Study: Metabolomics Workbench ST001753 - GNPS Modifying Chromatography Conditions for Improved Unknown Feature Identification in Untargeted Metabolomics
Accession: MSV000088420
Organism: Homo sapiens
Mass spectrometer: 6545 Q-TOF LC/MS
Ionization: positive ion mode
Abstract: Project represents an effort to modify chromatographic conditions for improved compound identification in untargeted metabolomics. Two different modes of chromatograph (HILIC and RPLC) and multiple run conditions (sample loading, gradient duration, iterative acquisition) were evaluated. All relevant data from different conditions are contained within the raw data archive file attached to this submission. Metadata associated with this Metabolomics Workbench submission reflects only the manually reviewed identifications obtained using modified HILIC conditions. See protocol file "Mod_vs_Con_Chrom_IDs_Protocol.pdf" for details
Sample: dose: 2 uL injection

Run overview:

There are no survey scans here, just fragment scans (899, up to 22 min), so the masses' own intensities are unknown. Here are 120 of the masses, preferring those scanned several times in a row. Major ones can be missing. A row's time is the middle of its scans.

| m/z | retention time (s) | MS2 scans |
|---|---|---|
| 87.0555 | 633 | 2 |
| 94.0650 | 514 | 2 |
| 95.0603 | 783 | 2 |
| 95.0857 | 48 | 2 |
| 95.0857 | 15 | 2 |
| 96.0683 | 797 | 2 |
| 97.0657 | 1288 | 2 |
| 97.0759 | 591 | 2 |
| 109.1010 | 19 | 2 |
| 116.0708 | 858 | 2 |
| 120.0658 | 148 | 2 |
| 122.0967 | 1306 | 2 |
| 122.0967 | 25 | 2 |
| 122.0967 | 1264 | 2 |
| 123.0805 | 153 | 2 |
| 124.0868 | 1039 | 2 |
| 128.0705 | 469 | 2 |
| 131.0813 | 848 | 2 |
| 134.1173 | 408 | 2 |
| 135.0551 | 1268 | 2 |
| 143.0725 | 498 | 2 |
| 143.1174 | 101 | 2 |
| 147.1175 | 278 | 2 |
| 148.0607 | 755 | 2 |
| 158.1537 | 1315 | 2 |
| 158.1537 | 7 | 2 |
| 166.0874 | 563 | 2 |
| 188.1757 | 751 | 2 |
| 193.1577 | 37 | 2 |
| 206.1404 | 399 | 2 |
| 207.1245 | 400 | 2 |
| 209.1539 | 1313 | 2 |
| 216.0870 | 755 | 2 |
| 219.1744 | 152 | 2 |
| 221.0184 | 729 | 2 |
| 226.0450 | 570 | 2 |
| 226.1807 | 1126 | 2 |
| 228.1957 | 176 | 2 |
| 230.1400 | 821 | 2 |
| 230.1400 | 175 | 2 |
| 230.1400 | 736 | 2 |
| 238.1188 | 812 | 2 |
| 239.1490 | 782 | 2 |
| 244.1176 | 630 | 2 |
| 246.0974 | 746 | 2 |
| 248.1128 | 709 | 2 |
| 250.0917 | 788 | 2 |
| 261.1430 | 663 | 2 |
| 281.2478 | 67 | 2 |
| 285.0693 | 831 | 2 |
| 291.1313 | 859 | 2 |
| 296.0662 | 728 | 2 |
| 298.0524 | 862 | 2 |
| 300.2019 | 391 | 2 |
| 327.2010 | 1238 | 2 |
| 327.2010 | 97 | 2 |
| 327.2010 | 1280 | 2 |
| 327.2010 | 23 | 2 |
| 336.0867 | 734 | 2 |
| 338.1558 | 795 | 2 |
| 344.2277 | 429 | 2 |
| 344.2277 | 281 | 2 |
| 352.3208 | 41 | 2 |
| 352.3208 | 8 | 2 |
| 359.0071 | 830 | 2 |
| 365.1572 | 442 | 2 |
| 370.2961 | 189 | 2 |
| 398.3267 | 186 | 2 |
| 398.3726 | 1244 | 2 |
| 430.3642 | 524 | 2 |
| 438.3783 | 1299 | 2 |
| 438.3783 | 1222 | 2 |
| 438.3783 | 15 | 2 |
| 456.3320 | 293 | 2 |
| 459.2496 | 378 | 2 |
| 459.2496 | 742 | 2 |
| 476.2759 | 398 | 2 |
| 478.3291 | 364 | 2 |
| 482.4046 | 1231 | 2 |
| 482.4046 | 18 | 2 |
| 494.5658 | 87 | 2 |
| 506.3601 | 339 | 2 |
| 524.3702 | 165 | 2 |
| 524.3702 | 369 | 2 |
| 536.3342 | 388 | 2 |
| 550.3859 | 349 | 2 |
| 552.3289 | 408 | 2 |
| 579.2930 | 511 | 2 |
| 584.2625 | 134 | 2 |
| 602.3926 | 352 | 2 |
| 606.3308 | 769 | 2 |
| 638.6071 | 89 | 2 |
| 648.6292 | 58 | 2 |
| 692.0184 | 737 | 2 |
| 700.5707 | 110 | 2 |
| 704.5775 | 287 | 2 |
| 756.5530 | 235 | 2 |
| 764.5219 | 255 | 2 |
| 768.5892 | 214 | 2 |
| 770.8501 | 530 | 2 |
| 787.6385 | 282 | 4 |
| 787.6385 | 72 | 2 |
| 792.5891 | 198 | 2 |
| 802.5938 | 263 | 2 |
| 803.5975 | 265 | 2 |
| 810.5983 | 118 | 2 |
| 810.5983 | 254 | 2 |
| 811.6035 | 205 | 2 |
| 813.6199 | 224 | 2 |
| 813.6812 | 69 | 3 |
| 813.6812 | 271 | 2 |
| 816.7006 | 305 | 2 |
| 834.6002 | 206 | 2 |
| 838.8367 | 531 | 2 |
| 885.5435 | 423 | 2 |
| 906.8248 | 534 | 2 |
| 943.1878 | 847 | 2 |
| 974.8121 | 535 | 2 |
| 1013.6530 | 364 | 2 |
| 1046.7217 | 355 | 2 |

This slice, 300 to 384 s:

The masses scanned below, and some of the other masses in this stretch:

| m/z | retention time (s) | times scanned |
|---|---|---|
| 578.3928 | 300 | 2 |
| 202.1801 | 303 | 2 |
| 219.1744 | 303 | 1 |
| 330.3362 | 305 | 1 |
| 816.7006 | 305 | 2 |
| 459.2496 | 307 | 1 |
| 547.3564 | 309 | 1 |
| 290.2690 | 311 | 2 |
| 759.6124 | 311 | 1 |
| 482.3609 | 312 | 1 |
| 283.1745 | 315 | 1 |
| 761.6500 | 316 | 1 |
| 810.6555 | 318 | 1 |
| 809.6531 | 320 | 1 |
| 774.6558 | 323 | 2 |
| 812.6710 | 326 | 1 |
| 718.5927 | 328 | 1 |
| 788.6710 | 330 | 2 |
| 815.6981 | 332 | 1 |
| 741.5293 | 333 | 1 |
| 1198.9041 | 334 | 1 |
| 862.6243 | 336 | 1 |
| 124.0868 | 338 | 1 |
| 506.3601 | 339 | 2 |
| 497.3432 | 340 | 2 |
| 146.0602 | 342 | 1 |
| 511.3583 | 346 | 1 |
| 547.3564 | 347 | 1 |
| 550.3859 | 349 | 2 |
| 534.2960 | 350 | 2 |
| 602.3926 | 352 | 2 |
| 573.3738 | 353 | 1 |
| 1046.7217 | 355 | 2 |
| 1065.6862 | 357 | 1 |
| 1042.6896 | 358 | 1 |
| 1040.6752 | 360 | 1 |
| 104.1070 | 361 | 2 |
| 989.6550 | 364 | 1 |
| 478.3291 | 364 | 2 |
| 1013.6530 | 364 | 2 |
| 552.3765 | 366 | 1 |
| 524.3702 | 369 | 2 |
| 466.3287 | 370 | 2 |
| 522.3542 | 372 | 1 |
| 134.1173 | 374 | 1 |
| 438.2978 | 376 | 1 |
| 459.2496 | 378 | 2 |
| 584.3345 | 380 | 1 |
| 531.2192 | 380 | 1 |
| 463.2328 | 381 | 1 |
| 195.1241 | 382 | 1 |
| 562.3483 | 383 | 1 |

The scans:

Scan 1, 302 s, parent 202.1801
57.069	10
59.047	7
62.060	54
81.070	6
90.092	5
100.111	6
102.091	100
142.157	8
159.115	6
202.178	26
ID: [M+H]+ of C11H23NO2; probably 4-Hydroxy-1-(2-hydroxyethyl)-2,2,6,6-tetramethylpiperidine, CC1(C)CC(O)CC(C)(C)N1CCO or a near isomer. Estimated probability 0.72.
Peak assignments:
  62.060 C2H8NO+
  81.070 C6H9+
  90.092 C4H12NO+
  100.111 C6H14N+
  102.091 C5H12NO+
Ranked candidates for C11H23NO2 [M+H]+:
  0.36 4-Hydroxy-1-(2-hydroxyethyl)-2,2,6,6-tetramethylpiperidine, CC1(C)CC(O)CC(C)(C)N1CCO
  0.06 1-(2-hydroxyethyl)-2,2,5,5-tetramethylpiperidin-4-ol, CC1(C)CN(CCO)C(C)(C)CC1O
  0.05 1-(2-hydroxyethyl)-2,2,5,6-tetramethylpiperidin-4-ol, CC1C(O)CC(C)(C)N(CCO)C1C
  0.53 none of these

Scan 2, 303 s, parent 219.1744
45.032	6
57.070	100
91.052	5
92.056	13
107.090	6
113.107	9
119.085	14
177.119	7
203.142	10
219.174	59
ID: Tentative composition C15H23O+. The call may need more than this one scan. Estimated probability 0.81.
Peak assignments:
  57.070 C4H9+
  119.085 C9H11+
  219.174 precursor
Ranked candidates for C15H22O [M+H]+:
  0.13 C=C1C=C(C(C)(C)C)C(=O)C(C(C)(C)C)=C1
  0.04 3,5-Di-tert-butylbenzaldehyde, CC(C)(C)c1cc(C=O)cc(C(C)(C)C)c1
  0.83 none of these

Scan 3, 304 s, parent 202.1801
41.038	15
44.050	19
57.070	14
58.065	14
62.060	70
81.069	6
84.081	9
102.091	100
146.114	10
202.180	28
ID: Level 2: 4-Hydroxy-1-(2-hydroxyethyl)-2,2,6,6-tetramethylpiperidine | C11H23NO2 | [M+H]+ | CC1(C)CC(O)CC(C)(C)N1CCO.
Peak assignments:
  41.038 C3H5+
  44.050 C2H6N+
  57.070 C4H9+
  58.065 C3H8N+
  62.060 C2H8NO+
  81.069 C6H9+
  84.081 C5H10N+ tetrahydropyridinium (piperidine type)
  102.091 C5H12NO+
  202.180 precursor

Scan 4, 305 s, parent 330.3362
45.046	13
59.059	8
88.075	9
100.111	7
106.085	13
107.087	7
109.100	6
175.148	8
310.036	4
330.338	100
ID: Tentative composition C20H44NO2+. The call may need more than this one scan.

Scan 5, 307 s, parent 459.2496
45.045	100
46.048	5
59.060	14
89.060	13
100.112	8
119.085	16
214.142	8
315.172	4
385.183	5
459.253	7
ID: Fragments with one fitting formula: 119.085 C9H11+, 100.112 C6H14N+, 89.060 C4H9O2+, 59.060 C2H7N2+.

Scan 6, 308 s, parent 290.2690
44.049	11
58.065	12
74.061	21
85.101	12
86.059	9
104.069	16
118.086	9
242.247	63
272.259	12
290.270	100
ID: Ion formula C16H36NO3+; adduct and structure open. Estimated probability 0.98.
Peak assignments:
  44.049 C2H6N+
  58.065 C3H8N+
  85.101 C6H13+
  86.059 C4H8NO+
  118.086 C5H12NO2+
  242.247 C15H32NO+ (CH4O2 lost)
  272.259 C16H34NO2+ (H2O lost)
  290.270 precursor

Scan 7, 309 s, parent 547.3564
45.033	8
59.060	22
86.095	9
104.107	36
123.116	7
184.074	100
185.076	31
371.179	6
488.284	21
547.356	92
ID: Losses from the precursor: C3H9N to 488.284. Fragments with one fitting formula: 123.116 C9H15+, 104.107 C5H14NO+, 59.060 C2H7N2+. Often a marker: 104.107 (choline); isomers are possible.

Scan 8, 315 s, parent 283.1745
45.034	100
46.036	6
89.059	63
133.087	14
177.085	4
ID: [M+H]+ of C12H26O7: Hexaethylene glycol, OCCOCCOCCOCCOCCOCCO, or an isomer much like it. Estimated probability 0.95. Likely class: Organooxygen compounds.
Peak assignments:
  45.034 C2H5O+
  89.059 C4H9O2+
  133.087 C6H13O3+
Ranked candidates for C12H26O7 [M+H]+:
  0.48 Hexaethylene glycol, OCCOCCOCCOCCOCCOCCO
  0.52 none of these

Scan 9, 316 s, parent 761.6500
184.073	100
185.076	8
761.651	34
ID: Level 3: SM 38:0;O2 | C43H89N2O6P | [M+H]+.
Peak assignments:
  184.073 C5H15NO4P+
  761.651 precursor

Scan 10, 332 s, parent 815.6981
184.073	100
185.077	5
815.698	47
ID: [M+H]+ of SM 42:1;O2, C47H95N2O6P. Estimated probability 0.97.
Peak assignments:
  184.073 C5H15NO4P+
  815.698 precursor

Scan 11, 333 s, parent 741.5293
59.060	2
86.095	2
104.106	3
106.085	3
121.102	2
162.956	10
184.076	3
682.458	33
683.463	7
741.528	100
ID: Losses from the precursor: C3H9N to 682.458. Fragments with one fitting formula: 104.106 C5H14NO+, 59.060 C2H7N2+.

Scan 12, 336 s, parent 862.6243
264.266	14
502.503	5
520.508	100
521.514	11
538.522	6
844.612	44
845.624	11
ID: Tentatively the lipid Hex2Cer 34:1;O2 (C46H87NO13, [M+H]+). Estimated probability 0.64.
Peak assignments:
  520.508 C34H66NO2+
  844.612 C46H86NO12+ (H2O lost)
  845.624 C46H87NO12+•

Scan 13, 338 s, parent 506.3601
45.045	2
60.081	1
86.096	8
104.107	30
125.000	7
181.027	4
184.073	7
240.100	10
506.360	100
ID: [M+H]+ of LPC O-18:2, C26H52NO6P. Estimated probability 0.92.
Peak assignments:
  60.081 C3H10N+
  86.096 C5H12N+
  104.107 C5H14NO+
  125.000 C2H6O4P+
  184.073 C5H15NO4P+
  240.100 C8H19NO5P+
  506.360 precursor

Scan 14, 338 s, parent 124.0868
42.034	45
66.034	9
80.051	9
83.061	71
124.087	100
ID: Ion formula C6H10N3+; adduct and structure open. Estimated probability 1.00.
Peak assignments:
  42.034 C2H4N+ (C4H6N2 lost)
  66.034 C4H4N+ (C2H6N2 lost)
  83.061 C4H7N2+ (C2H3N lost)
  124.087 precursor

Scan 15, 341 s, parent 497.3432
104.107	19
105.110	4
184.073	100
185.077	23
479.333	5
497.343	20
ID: Tentative composition C24H51NO7P+. What was isolated is the M+1 isotope of that ion. Estimated probability 0.73.

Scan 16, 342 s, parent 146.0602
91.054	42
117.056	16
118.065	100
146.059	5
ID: Ion formula C9H8NO+; adduct and structure open. Estimated probability 1.00.
Peak assignments:
  91.054 C7H7+ (C2HNO lost)
  117.056 C8H7N+•
  118.065 C8H8N+ (CO lost)
  146.059 precursor

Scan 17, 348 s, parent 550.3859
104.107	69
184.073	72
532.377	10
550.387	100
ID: Level 3: LPC 20:1 | C28H56NO7P | [M+H]+. The chain is known only by its carbons and double bonds.
Peak assignments:
  104.107 C5H14NO+
  184.073 C5H15NO4P+
  532.377 C28H55NO6P+ (H2O lost)
  550.387 precursor

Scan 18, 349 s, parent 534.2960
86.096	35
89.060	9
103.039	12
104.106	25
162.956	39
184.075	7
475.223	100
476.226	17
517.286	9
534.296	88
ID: Ion C24H50KNO7P+, likely [M+K]+ of C24H50NO7P; structure open. Estimated probability 0.93.
Peak assignments:
  86.096 C5H12N+
  103.039 C4H7O3+
  104.106 C5H14NO+
  162.956 C2H5KO4P+
  184.075 C12H10NO+
  475.223 C21H41KO7P+ (C3H9N lost)
  534.296 precursor

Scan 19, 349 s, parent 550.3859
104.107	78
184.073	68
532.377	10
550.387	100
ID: Fragments are those of a lysophosphatidylcholine. Mass fits LPC 20:1, C28H56NO7P, as [M+H]+.
Peak assignments:
  104.107 C5H14NO+
  184.073 C5H15NO4P+
  532.377 C28H55NO6P+ (H2O lost)
  550.387 precursor

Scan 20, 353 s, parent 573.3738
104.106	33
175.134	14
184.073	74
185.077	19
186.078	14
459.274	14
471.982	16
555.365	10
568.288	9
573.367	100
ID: Probably LPC 22:4, C30H54NO7P, as [M+H]+. What was isolated is the M+1 isotope of that ion. Estimated probability 0.74.

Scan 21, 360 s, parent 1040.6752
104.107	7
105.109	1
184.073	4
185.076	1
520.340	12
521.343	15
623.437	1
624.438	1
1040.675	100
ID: Tentative composition C52H101N2O14P2+. What was isolated is the M+1 isotope of that ion.

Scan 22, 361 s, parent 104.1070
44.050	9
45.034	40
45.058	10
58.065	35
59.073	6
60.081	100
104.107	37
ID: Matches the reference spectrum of Choline. Formula C5H14NO, ion [M]+, structure C[N+](C)(C)CCO.
Peak assignments:
  44.050 C2H6N+ (C3H8O lost)
  45.034 C2H5O+ (C3H9N lost)
  58.065 C3H8N+ dimethyliminium
  60.081 C3H10N+ protonated trimethylamine
  104.107 precursor

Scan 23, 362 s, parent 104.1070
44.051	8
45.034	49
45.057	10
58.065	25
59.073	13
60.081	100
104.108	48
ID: Choline, C5H14NO, [M]+, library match (level 2). SMILES C[N+](C)(C)CCO.
Peak assignments:
  45.034 C2H5O+ (C3H9N lost)
  58.065 C3H8N+ dimethyliminium
  60.081 C3H10N+ protonated trimethylamine
  104.108 precursor

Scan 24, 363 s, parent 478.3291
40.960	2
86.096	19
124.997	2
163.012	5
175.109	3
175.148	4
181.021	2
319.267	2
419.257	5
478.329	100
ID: Tentative composition C24H49NO6P+. Another ion of the same compound would help confirm this. Estimated probability 0.56.
Peak assignments:
  86.096 C5H12N+
  175.148 C13H19+
  419.257 C21H40O6P+ (C3H9N lost)
  478.329 precursor

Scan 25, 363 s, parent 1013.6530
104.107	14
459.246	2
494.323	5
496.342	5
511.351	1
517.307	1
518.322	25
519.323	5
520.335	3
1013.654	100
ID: Ion formula C48H100N2NaO14P2+; adduct and structure open. Estimated probability 0.99.
Peak assignments:
  104.107 C5H14NO+
  1013.654 precursor

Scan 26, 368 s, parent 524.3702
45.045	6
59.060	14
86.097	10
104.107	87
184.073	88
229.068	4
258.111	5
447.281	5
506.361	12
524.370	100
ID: lysophosphatidylcholine; LPC 18:0; C26H54NO7P; [M+H]+.
Peak assignments:
  86.097 C5H12N+
  104.107 C5H14NO+
  184.073 C5H15NO4P+
  258.111 C8H21NO6P+
  506.361 C26H53NO6P+ (H2O lost)
  524.370 precursor

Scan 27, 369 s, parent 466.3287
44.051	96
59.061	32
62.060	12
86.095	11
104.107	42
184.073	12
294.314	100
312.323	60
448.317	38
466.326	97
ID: Fragments with one fitting formula: 104.107 C5H14NO+, 62.060 C2H8NO+. Often a marker: 104.107 (choline); isomers are possible.

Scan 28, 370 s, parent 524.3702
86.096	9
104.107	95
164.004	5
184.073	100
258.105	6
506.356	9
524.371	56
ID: Level 3: LPC 18:0 | C26H54NO7P | [M+H]+. The spectrum gives chain length, not branching or attachment site.
Peak assignments:
  86.096 C5H12N+
  104.107 C5H14NO+
  184.073 C5H15NO4P+
  524.371 precursor

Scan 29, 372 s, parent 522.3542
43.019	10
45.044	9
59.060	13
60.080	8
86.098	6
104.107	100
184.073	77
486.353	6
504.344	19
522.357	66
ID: LPC 18:1, C26H52NO7P, [M+H]+; lysophosphatidylcholine by its class-specific fragments.
Peak assignments:
  104.107 C5H14NO+
  184.073 C5H15NO4P+
  504.344 C26H51NO6P+ (H2O lost)
  522.357 precursor

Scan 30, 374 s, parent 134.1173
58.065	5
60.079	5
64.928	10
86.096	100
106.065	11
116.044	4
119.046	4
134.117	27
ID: Tentative composition C6H16NO2+. The call may need more than this one scan. Estimated probability 0.84.
Peak assignments:
  58.065 C3H8N+ (C3H8O2 lost)
  86.096 C5H12N+ (CH4O2 lost)
  134.117 precursor

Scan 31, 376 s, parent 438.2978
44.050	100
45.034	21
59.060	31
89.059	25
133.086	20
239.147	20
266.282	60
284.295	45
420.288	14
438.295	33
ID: Tentatively the lipid LPE O-16:1 (C21H44NO6P, [M+H]+). Estimated probability 0.69.
Peak assignments:
  44.050 C2H6N+
  45.034 C2H5O+
  284.295 C18H38NO+
  420.288 C21H43NO5P+ (H2O lost)
  438.295 precursor

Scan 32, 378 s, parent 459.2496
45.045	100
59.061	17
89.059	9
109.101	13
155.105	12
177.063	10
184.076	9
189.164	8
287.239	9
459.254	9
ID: Fragments with one fitting formula: 109.101 C8H13+, 59.061 C2H7N2+.

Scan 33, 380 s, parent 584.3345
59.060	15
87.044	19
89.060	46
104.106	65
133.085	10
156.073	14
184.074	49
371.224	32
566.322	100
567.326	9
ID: Tentative composition C30H51NO8P+. Estimated probability 0.57.
Peak assignments:
  87.044 C4H7O2+
  104.106 C5H14NO+
  184.074 C5H15NO4P+
  566.322 C30H49NO7P+ (H2O lost)

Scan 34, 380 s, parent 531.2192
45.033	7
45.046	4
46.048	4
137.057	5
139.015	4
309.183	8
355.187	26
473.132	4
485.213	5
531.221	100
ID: Tentative composition C26H36NaO10+. Estimated probability 0.79.
Peak assignments:
  45.033 C2H5O+
  137.057 C6H10NaO2+
  309.183 C19H26NaO2+
  355.187 C20H28NaO4+
  485.213 C25H34NaO8+ (CH2O2 lost)
  531.221 precursor

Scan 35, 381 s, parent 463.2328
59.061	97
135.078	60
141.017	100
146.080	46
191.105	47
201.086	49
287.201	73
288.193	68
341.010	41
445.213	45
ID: Losses from the precursor: C6H8O6 to 287.201. Fragments with one fitting formula: 59.061 C2H7N2+.

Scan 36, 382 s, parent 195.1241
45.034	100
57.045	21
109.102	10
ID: Formula candidates: C9H15N4O+ 0.76. If C9H15N4O+: assigned product ions: 57.045 C2H5N2+, 45.034 C2H5O+.

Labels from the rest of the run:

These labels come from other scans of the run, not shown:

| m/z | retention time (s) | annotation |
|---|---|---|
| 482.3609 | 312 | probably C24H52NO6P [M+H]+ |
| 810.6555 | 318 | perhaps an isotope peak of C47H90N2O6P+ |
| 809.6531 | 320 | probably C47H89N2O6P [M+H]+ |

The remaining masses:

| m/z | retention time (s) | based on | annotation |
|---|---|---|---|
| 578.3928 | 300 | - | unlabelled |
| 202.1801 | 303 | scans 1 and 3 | likely 4-Hydroxy-1-(2-hydroxyethyl)-2,2,6,6-tetramethylpiperidine or an isomer, C11H23NO2 [M+H]+, usually a lab contaminant |
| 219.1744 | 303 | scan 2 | tentatively C15H23O+ |
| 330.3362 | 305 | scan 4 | tentatively C20H44NO2+ |
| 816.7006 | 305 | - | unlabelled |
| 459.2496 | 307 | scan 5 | unlabelled |
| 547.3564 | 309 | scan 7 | unlabelled |
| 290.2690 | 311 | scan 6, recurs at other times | C16H36NO3+ (perhaps background, or a peak's tail) |
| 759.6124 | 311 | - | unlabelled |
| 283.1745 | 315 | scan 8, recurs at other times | Hexaethylene glycol or an isomer, C12H26O7 [M+H]+, usually a lab contaminant (perhaps background, or a peak's tail) |
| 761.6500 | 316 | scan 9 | SM 38:0;O2, C43H89N2O6P [M+H]+ |
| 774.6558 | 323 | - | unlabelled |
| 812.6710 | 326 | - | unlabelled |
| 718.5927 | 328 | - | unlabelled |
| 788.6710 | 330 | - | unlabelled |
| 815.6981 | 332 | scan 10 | SM 42:1;O2, C47H95N2O6P [M+H]+ |
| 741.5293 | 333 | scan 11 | unlabelled |
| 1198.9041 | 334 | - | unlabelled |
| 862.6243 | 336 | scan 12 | tentatively Hex2Cer 34:1;O2, C46H87NO13 [M+H]+ |
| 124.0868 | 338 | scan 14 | C6H10N3+ |
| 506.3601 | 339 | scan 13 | LPC O-18:2, C26H52NO6P [M+H]+ |
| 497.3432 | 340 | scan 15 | perhaps an isotope peak of C24H51NO7P+ |
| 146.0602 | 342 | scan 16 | C9H8NO+ |
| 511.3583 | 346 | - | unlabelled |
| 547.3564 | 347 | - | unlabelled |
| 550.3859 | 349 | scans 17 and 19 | LPC 20:1, C28H56NO7P [M+H]+ |
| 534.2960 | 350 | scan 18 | probably C24H50NO7P [M+K]+ |
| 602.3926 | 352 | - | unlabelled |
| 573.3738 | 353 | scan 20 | perhaps an isotope peak of C30H55NO7P+ |
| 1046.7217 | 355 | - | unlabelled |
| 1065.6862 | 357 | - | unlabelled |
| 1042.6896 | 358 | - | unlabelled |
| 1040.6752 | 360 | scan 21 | perhaps an isotope peak of C52H101N2O14P2+ |
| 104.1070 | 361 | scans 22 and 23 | putatively Choline, C5H14NO [M]+ |
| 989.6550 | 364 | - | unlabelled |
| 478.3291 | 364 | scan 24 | tentatively C24H49NO6P+ |
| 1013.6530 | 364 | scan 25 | C48H100N2NaO14P2+ |
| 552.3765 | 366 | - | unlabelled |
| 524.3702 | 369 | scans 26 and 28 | LPC 18:0, C26H54NO7P [M+H]+ |
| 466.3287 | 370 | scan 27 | unlabelled |
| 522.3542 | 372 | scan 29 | LPC 18:1, C26H52NO7P [M+H]+ |
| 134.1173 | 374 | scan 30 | tentatively C6H16NO2+ |
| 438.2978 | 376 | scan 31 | tentatively LPE O-16:1, C21H44NO6P [M+H]+ |
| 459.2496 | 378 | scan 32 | unlabelled |
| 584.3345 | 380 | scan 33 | tentatively C30H51NO8P+ |
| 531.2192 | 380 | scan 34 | tentatively C26H36NaO10+ |
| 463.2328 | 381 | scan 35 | unlabelled |
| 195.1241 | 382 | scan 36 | unlabelled |
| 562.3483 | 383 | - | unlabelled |